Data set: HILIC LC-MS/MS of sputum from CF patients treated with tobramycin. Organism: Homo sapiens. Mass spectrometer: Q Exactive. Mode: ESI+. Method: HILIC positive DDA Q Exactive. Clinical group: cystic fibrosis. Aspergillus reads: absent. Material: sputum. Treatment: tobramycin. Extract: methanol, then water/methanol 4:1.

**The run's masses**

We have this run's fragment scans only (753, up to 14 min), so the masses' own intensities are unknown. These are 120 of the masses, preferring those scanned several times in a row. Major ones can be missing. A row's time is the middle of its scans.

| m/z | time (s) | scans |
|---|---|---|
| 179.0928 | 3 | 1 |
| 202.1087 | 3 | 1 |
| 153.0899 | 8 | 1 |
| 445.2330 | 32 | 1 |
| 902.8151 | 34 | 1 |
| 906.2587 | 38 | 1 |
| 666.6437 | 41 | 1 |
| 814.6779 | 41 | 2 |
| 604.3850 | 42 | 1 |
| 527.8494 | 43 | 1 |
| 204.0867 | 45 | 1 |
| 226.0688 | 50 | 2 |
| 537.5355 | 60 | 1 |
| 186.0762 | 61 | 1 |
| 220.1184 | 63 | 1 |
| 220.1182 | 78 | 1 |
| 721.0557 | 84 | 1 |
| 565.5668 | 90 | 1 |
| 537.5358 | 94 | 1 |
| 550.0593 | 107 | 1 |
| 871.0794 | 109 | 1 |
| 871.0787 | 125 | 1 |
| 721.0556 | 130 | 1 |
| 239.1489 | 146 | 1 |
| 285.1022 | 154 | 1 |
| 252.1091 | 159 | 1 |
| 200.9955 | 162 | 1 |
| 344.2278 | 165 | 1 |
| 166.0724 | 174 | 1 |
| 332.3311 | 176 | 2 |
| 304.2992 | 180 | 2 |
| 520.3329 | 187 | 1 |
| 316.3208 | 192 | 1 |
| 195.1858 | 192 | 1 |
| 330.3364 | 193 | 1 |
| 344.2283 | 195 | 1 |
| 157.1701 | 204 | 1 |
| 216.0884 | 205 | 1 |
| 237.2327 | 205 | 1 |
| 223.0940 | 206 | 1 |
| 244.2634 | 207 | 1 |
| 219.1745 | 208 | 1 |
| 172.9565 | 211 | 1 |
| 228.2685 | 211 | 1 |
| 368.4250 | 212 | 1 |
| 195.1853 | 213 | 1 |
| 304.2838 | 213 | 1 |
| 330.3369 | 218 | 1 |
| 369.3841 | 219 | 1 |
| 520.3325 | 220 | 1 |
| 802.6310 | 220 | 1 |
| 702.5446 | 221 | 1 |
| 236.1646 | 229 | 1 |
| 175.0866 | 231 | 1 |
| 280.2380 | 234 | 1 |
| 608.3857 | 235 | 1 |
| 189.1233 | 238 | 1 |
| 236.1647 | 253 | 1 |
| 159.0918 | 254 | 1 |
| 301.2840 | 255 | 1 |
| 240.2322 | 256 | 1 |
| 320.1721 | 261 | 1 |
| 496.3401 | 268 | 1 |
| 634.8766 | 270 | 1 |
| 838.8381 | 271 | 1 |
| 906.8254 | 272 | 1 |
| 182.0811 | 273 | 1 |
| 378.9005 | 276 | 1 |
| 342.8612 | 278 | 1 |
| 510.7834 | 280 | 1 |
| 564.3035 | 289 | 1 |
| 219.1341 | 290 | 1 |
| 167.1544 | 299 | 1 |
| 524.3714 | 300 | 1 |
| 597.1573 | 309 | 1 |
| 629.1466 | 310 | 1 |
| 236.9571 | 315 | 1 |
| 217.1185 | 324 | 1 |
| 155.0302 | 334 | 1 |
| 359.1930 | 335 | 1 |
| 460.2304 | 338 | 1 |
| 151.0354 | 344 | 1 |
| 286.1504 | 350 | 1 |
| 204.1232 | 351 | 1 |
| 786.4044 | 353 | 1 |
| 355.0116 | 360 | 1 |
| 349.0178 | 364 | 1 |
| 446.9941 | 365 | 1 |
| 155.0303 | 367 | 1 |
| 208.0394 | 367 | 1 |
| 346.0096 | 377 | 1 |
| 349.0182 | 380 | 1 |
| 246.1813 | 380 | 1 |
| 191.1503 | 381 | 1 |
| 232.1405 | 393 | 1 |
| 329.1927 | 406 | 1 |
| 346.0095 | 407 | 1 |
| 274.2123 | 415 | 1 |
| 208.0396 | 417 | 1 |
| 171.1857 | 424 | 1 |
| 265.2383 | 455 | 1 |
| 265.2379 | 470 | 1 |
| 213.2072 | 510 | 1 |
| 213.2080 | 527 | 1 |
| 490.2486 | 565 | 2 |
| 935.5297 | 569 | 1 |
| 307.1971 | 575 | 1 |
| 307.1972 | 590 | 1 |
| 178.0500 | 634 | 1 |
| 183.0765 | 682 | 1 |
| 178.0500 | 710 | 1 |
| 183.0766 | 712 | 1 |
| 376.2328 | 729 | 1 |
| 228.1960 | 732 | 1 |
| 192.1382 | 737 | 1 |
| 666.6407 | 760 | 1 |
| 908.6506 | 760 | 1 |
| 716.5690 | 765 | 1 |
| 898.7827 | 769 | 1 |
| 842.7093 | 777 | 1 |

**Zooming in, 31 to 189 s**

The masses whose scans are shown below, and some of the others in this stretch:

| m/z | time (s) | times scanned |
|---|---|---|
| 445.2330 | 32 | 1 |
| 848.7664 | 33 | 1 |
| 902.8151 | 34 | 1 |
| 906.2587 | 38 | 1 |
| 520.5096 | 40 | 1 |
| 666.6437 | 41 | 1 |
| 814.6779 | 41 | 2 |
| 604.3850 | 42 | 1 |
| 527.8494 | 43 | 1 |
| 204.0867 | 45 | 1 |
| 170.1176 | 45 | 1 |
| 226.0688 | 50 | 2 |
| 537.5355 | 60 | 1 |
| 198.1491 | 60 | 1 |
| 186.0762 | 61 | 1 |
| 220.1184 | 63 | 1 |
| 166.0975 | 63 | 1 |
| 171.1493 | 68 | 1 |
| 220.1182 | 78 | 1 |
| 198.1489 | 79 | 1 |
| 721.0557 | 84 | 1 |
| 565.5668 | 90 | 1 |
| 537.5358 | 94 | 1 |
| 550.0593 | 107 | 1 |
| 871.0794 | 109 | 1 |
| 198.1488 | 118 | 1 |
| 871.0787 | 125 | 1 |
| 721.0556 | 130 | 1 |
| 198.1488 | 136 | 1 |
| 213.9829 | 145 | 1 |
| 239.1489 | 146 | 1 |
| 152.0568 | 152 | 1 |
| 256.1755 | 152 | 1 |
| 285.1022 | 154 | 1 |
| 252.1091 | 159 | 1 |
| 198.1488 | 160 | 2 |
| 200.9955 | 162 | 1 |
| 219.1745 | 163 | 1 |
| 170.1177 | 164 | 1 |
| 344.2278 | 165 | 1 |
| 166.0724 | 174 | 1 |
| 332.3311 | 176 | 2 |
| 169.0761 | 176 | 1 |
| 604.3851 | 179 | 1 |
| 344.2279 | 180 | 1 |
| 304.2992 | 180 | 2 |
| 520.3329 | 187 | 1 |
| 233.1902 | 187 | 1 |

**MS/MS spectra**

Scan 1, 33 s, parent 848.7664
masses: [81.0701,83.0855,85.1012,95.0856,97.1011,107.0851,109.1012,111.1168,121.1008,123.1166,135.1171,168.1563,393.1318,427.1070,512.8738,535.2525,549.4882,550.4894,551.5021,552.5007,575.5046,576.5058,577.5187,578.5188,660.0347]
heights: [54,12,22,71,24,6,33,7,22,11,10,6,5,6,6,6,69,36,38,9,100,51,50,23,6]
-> Ion C53H102NO6+, likely [M+NH4]+ of C53H98O6; structure open. Estimated probability 0.92.
Fragment ions:
  81.0701 C6H9+
  83.0855 C6H11+
  85.1012 C6H13+
  95.0856 C7H11+
  97.1011 C7H13+
  107.0851 C8H11+
  109.1012 C8H13+
  111.1168 C8H15+
  121.1008 C9H13+
  123.1166 C9H15+
  135.1171 C10H15+
  549.4882 C35H65O4+
  551.5021 C35H67O4+
  552.5007 C34H66NO4+
  575.5046 C37H67O4+
  577.5187 C37H69O4+

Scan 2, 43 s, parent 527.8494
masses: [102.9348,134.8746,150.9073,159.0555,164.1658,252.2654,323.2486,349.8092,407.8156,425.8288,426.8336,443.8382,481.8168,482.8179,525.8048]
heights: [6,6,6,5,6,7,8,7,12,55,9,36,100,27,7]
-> Reads as inorganic or metal-containing ion. Estimated probability 0.65.

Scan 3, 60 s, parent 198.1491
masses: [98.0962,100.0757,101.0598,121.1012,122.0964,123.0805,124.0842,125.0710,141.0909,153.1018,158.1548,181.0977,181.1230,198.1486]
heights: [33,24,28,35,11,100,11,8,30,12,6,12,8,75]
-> Ion formula C11H20NO2+; adduct and structure open. Estimated probability 0.98.
Fragment ions:
  98.0962 C6H12N+
  100.0757 C5H10NO+ loss of C6H10O
  101.0598 C5H9O2+ loss of C6H11N
  121.1012 C9H13+ loss of C2H7NO2
  122.0964 C8H12N+ loss of C3H8O2
  123.0805 C8H11O+ loss of C3H9NO
  141.0909 C8H13O2+ loss of C3H7N
  181.1230 C11H17O2+ loss of NH3
  198.1486 precursor

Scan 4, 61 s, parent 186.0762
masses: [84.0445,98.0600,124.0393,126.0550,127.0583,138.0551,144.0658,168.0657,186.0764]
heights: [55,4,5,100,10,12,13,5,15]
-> Ion formula C8H12NO4+; adduct and structure open. Estimated probability 1.00.
Fragment ions:
  84.0445 C4H6NO+
  98.0600 C5H8NO+ loss of C3H4O3
  124.0393 C6H6NO2+ loss of C2H6O2
  126.0550 C6H8NO2+ loss of C2H4O2
  138.0551 C7H8NO2+ loss of CH4O2
  144.0658 C6H10NO3+ loss of C2H2O
  168.0657 C8H10NO3+ loss of H2O
  186.0764 precursor

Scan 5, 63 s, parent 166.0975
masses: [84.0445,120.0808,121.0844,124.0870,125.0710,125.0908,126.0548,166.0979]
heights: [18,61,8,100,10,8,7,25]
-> Ion C8H12N3O+, likely [M+H]+ of C8H11N3O; structure open. Estimated probability 0.99. Likely class: Organonitrogen compounds.
Fragment ions:
  84.0445 C4H6NO+ loss of C4H6N2
  124.0870 C6H10N3+ loss of C2H2O
  125.0710 C6H9N2O+ loss of C2H3N
  166.0979 precursor
Candidates for C8H11N3O [M+H]+, with the chance of each:
  0.08 N-(2,5-dimethylpyrimidin-4-yl)acetamide, CC(=O)Nc1nc(C)ncc1C (in silico)
  0.03 N-(4,6-dimethylpyrimidin-2-yl)acetamide, CC(=O)Nc1nc(C)cc(C)n1
  0.89 not listed

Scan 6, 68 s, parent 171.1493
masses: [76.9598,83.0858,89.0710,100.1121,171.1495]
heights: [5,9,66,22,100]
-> Ion C9H19N2O+, likely [M+H]+ of C9H18N2O; structure open. Estimated probability 0.98.
Fragment ions:
  83.0858 C6H11+ loss of C3H8N2O
  89.0710 C3H9N2O+ loss of C6H10
  100.1121 C6H14N+ loss of C3H5NO
  171.1495 precursor
Candidates for C9H18N2O [M+H]+, with the chance of each:
  0.17 1-Cyclohexyl-3-ethylurea, CCNC(=O)NC1CCCCC1
  0.07 2-amino-N-cyclohexylpropanamide, CC(N)C(=O)NC1CCCCC1
  0.76 not listed

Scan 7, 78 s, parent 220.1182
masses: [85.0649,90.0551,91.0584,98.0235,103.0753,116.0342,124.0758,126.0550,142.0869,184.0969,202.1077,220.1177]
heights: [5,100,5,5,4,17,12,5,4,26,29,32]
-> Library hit: pantothenic acid; C9H17NO5; [M+H]+; CC(C)(CO)C(O)C(=O)NCCC(=O)O.
Fragment ions:
  90.0551 C3H8NO2+
  98.0235 C4H4NO2+
  103.0753 C5H11O2+ from *C(O)C(C)(C)CO
  116.0342 C4H6NO3+ from *C(=O)NCCC(=O)O
  124.0758 C7H10NO+
  184.0969 C9H14NO3+ loss of 2 H2O
  202.1077 C9H16NO4+ loss of H2O
  220.1177 precursor

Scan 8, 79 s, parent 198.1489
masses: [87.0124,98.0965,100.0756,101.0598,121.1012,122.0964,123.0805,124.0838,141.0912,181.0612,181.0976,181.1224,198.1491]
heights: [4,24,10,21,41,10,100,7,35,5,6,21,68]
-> Ion formula C11H20NO2+; adduct and structure open. Estimated probability 1.00.
Fragment ions:
  98.0965 C6H12N+
  100.0756 C5H10NO+ loss of C6H10O
  101.0598 C5H9O2+ loss of C6H11N
  121.1012 C9H13+ loss of C2H7NO2
  122.0964 C8H12N+ loss of C3H8O2
  123.0805 C8H11O+ loss of C3H9NO
  141.0912 C8H13O2+ loss of C3H7N
  181.1224 C11H17O2+ loss of NH3
  198.1491 precursor

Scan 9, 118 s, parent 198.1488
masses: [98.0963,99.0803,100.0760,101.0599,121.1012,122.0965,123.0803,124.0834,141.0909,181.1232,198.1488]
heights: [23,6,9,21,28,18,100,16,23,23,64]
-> Ion formula C11H20NO2+; adduct and structure open. Estimated probability 1.00.
Fragment ions:
  98.0963 C6H12N+
  99.0803 C6H11O+ loss of C5H9NO
  100.0760 C5H10NO+ loss of C6H10O
  101.0599 C5H9O2+ loss of C6H11N
  121.1012 C9H13+ loss of C2H7NO2
  122.0965 C8H12N+ loss of C3H8O2
  123.0803 C8H11O+ loss of C3H9NO
  141.0909 C8H13O2+ loss of C3H7N
  181.1232 C11H17O2+ loss of NH3
  198.1488 precursor

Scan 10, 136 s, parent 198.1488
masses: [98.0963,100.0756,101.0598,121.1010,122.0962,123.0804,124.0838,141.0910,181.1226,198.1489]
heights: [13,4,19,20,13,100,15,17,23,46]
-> Ion formula C11H20NO2+; adduct and structure open. Estimated probability 1.00.
Fragment ions:
  98.0963 C6H12N+
  100.0756 C5H10NO+ loss of C6H10O
  101.0598 C5H9O2+ loss of C6H11N
  121.1010 C9H13+ loss of C2H7NO2
  122.0962 C8H12N+ loss of C3H8O2
  123.0804 C8H11O+ loss of C3H9NO
  141.0910 C8H13O2+ loss of C3H7N
  181.1226 C11H17O2+ loss of NH3
  198.1489 precursor

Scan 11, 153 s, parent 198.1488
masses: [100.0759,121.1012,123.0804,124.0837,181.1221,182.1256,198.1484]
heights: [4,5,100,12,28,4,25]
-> Ion formula C11H20NO2+; adduct and structure open. Estimated probability 0.99.
Fragment ions:
  100.0759 C5H10NO+ loss of C6H10O
  121.1012 C9H13+ loss of C2H7NO2
  123.0804 C8H11O+ loss of C3H9NO
  181.1221 C11H17O2+ loss of NH3
  198.1484 precursor

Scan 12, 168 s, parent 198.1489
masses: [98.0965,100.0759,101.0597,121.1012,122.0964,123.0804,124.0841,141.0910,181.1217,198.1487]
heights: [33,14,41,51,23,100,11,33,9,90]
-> Ion formula C11H20NO2+; adduct and structure open. Estimated probability 1.00.
Fragment ions:
  98.0965 C6H12N+
  100.0759 C5H10NO+ loss of C6H10O
  101.0597 C5H9O2+ loss of C6H11N
  121.1012 C9H13+ loss of C2H7NO2
  122.0964 C8H12N+ loss of C3H8O2
  123.0804 C8H11O+ loss of C3H9NO
  141.0910 C8H13O2+ loss of C3H7N
  181.1217 C11H17O2+ loss of NH3
  198.1487 precursor

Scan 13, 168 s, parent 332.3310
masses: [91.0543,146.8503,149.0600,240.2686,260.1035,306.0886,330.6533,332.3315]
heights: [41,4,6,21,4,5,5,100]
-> Ion formula C23H42N+; adduct and structure open. Estimated probability 1.00. Likely class: Benzene and substituted derivatives.
Fragment ions:
  91.0543 C7H7+
  240.2686 C16H34N+ loss of C7H8
  332.3315 precursor

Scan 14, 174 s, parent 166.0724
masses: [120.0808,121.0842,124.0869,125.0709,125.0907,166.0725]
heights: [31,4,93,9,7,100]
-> Ion formula probably C6H8N5O+.

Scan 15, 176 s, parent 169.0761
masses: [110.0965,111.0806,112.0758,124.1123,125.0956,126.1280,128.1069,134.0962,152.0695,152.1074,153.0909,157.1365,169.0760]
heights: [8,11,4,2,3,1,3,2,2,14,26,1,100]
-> No formula scored well. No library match.

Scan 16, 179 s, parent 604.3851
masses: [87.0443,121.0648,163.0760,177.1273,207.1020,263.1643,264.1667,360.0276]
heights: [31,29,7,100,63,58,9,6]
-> Likely Cc1cc(CCC(=O)OCCOCCOCCOC(=O)CCc2cc(C)c(O)c(C(C)(C)C)c2)cc(C(C)(C)C)c1O (C34H50O8, [M+NH4]+). Estimated probability 0.85. Likely class: Benzene and substituted derivatives.
Fragment ions:
  87.0443 C4H7O2+
  121.0648 C8H9O+
  163.0760 C10H11O2+
  177.1273 C12H17O+ from *Cc1cc(C)c(O)c(C(C)(C)C)c1
  207.1020 C12H15O3+
  263.1643 C16H23O3+ from *CCOC(=O)CCc1cc(C)c(O)c(C(C)(C)C)c1
Candidates for C34H50O8 [M+NH4]+, with the chance of each:
  0.85 Cc1cc(CCC(=O)OCCOCCOCCOC(=O)CCc2cc(C)c(O)c(C(C)(C)C)c2)cc(C(C)(C)C)c1O
  0.15 not listed

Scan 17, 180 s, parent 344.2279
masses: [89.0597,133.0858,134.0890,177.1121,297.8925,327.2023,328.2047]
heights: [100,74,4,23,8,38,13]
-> [M+NH4]+ of C14H30O8; best candidate, uncertain: heptaethylene glycol, OCCOCCOCCOCCOCCOCCOCCO. Estimated probability 0.66. Likely class: Organooxygen compounds.
Fragment ions:
  89.0597 C4H9O2+
  133.0858 C6H13O3+
  177.1121 C8H17O4+
  327.2023 C14H31O8+ loss of NH3
Candidates for C14H30O8 [M+NH4]+, with the chance of each:
  0.66 heptaethylene glycol, OCCOCCOCCOCCOCCOCCOCCO
  0.34 not listed

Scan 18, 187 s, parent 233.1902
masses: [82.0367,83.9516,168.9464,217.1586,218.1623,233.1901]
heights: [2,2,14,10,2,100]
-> Ion formula probably C16H25O+.

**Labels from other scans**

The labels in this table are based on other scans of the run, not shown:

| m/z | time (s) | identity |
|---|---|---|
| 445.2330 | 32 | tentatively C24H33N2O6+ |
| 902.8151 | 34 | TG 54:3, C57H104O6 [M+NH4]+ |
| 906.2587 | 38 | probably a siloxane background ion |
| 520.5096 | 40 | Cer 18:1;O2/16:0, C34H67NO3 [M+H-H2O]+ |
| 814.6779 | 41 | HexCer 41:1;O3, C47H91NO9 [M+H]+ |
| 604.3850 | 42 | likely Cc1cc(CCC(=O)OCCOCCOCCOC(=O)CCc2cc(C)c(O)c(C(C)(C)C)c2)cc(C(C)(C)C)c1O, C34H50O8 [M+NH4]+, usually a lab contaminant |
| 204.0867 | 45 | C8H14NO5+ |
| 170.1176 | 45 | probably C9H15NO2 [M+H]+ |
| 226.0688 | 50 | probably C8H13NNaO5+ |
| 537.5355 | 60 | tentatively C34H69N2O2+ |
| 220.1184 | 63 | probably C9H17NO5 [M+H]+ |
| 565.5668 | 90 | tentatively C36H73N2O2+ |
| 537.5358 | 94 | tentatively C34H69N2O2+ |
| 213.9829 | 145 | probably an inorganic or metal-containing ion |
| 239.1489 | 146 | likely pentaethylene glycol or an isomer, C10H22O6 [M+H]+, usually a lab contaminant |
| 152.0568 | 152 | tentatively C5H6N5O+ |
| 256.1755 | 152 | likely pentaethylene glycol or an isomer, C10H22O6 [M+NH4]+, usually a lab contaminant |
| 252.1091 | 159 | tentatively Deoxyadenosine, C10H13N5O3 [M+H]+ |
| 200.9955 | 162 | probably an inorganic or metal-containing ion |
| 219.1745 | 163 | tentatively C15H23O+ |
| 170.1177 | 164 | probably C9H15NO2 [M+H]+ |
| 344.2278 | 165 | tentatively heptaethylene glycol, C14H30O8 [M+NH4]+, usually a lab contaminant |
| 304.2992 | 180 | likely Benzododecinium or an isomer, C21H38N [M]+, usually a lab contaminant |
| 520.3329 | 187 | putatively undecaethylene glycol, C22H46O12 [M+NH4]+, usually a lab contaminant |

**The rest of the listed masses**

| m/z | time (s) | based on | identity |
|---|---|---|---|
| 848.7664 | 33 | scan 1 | probably C53H98O6 [M+NH4]+ |
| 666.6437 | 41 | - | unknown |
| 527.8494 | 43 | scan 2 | probably an inorganic or metal-containing ion |
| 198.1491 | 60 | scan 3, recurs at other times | C11H20NO2+ (perhaps background, or a peak's tail) |
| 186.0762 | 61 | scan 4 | C8H12NO4+ |
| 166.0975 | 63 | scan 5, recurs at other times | probably C8H11N3O [M+H]+ (perhaps background, or a peak's tail) |
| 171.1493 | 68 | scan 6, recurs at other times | probably C9H18N2O [M+H]+ (perhaps background, or a peak's tail) |
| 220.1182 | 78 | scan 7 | putatively pantothenic acid, C9H17NO5 [M+H]+ |
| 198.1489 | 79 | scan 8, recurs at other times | C11H20NO2+ (perhaps background, or a peak's tail) |
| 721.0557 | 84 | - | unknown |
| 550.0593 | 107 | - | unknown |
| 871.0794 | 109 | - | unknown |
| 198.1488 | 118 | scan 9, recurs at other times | C11H20NO2+ (perhaps background, or a peak's tail) |
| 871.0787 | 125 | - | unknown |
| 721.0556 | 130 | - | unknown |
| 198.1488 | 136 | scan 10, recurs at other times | C11H20NO2+ (perhaps background, or a peak's tail) |
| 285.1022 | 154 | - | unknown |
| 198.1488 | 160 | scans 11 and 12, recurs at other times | C11H20NO2+ (perhaps background, or a peak's tail) |
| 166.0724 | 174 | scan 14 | tentatively C6H8N5O+ |
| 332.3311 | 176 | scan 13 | C23H42N+ |
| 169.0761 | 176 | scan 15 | unknown |
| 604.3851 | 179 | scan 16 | likely Cc1cc(CCC(=O)OCCOCCOCCOC(=O)CCc2cc(C)c(O)c(C(C)(C)C)c2)cc(C(C)(C)C)c1O, C34H50O8 [M+NH4]+, usually a lab contaminant |
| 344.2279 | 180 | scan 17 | tentatively heptaethylene glycol, C14H30O8 [M+NH4]+, usually a lab contaminant |
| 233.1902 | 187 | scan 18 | tentatively C16H25O+ |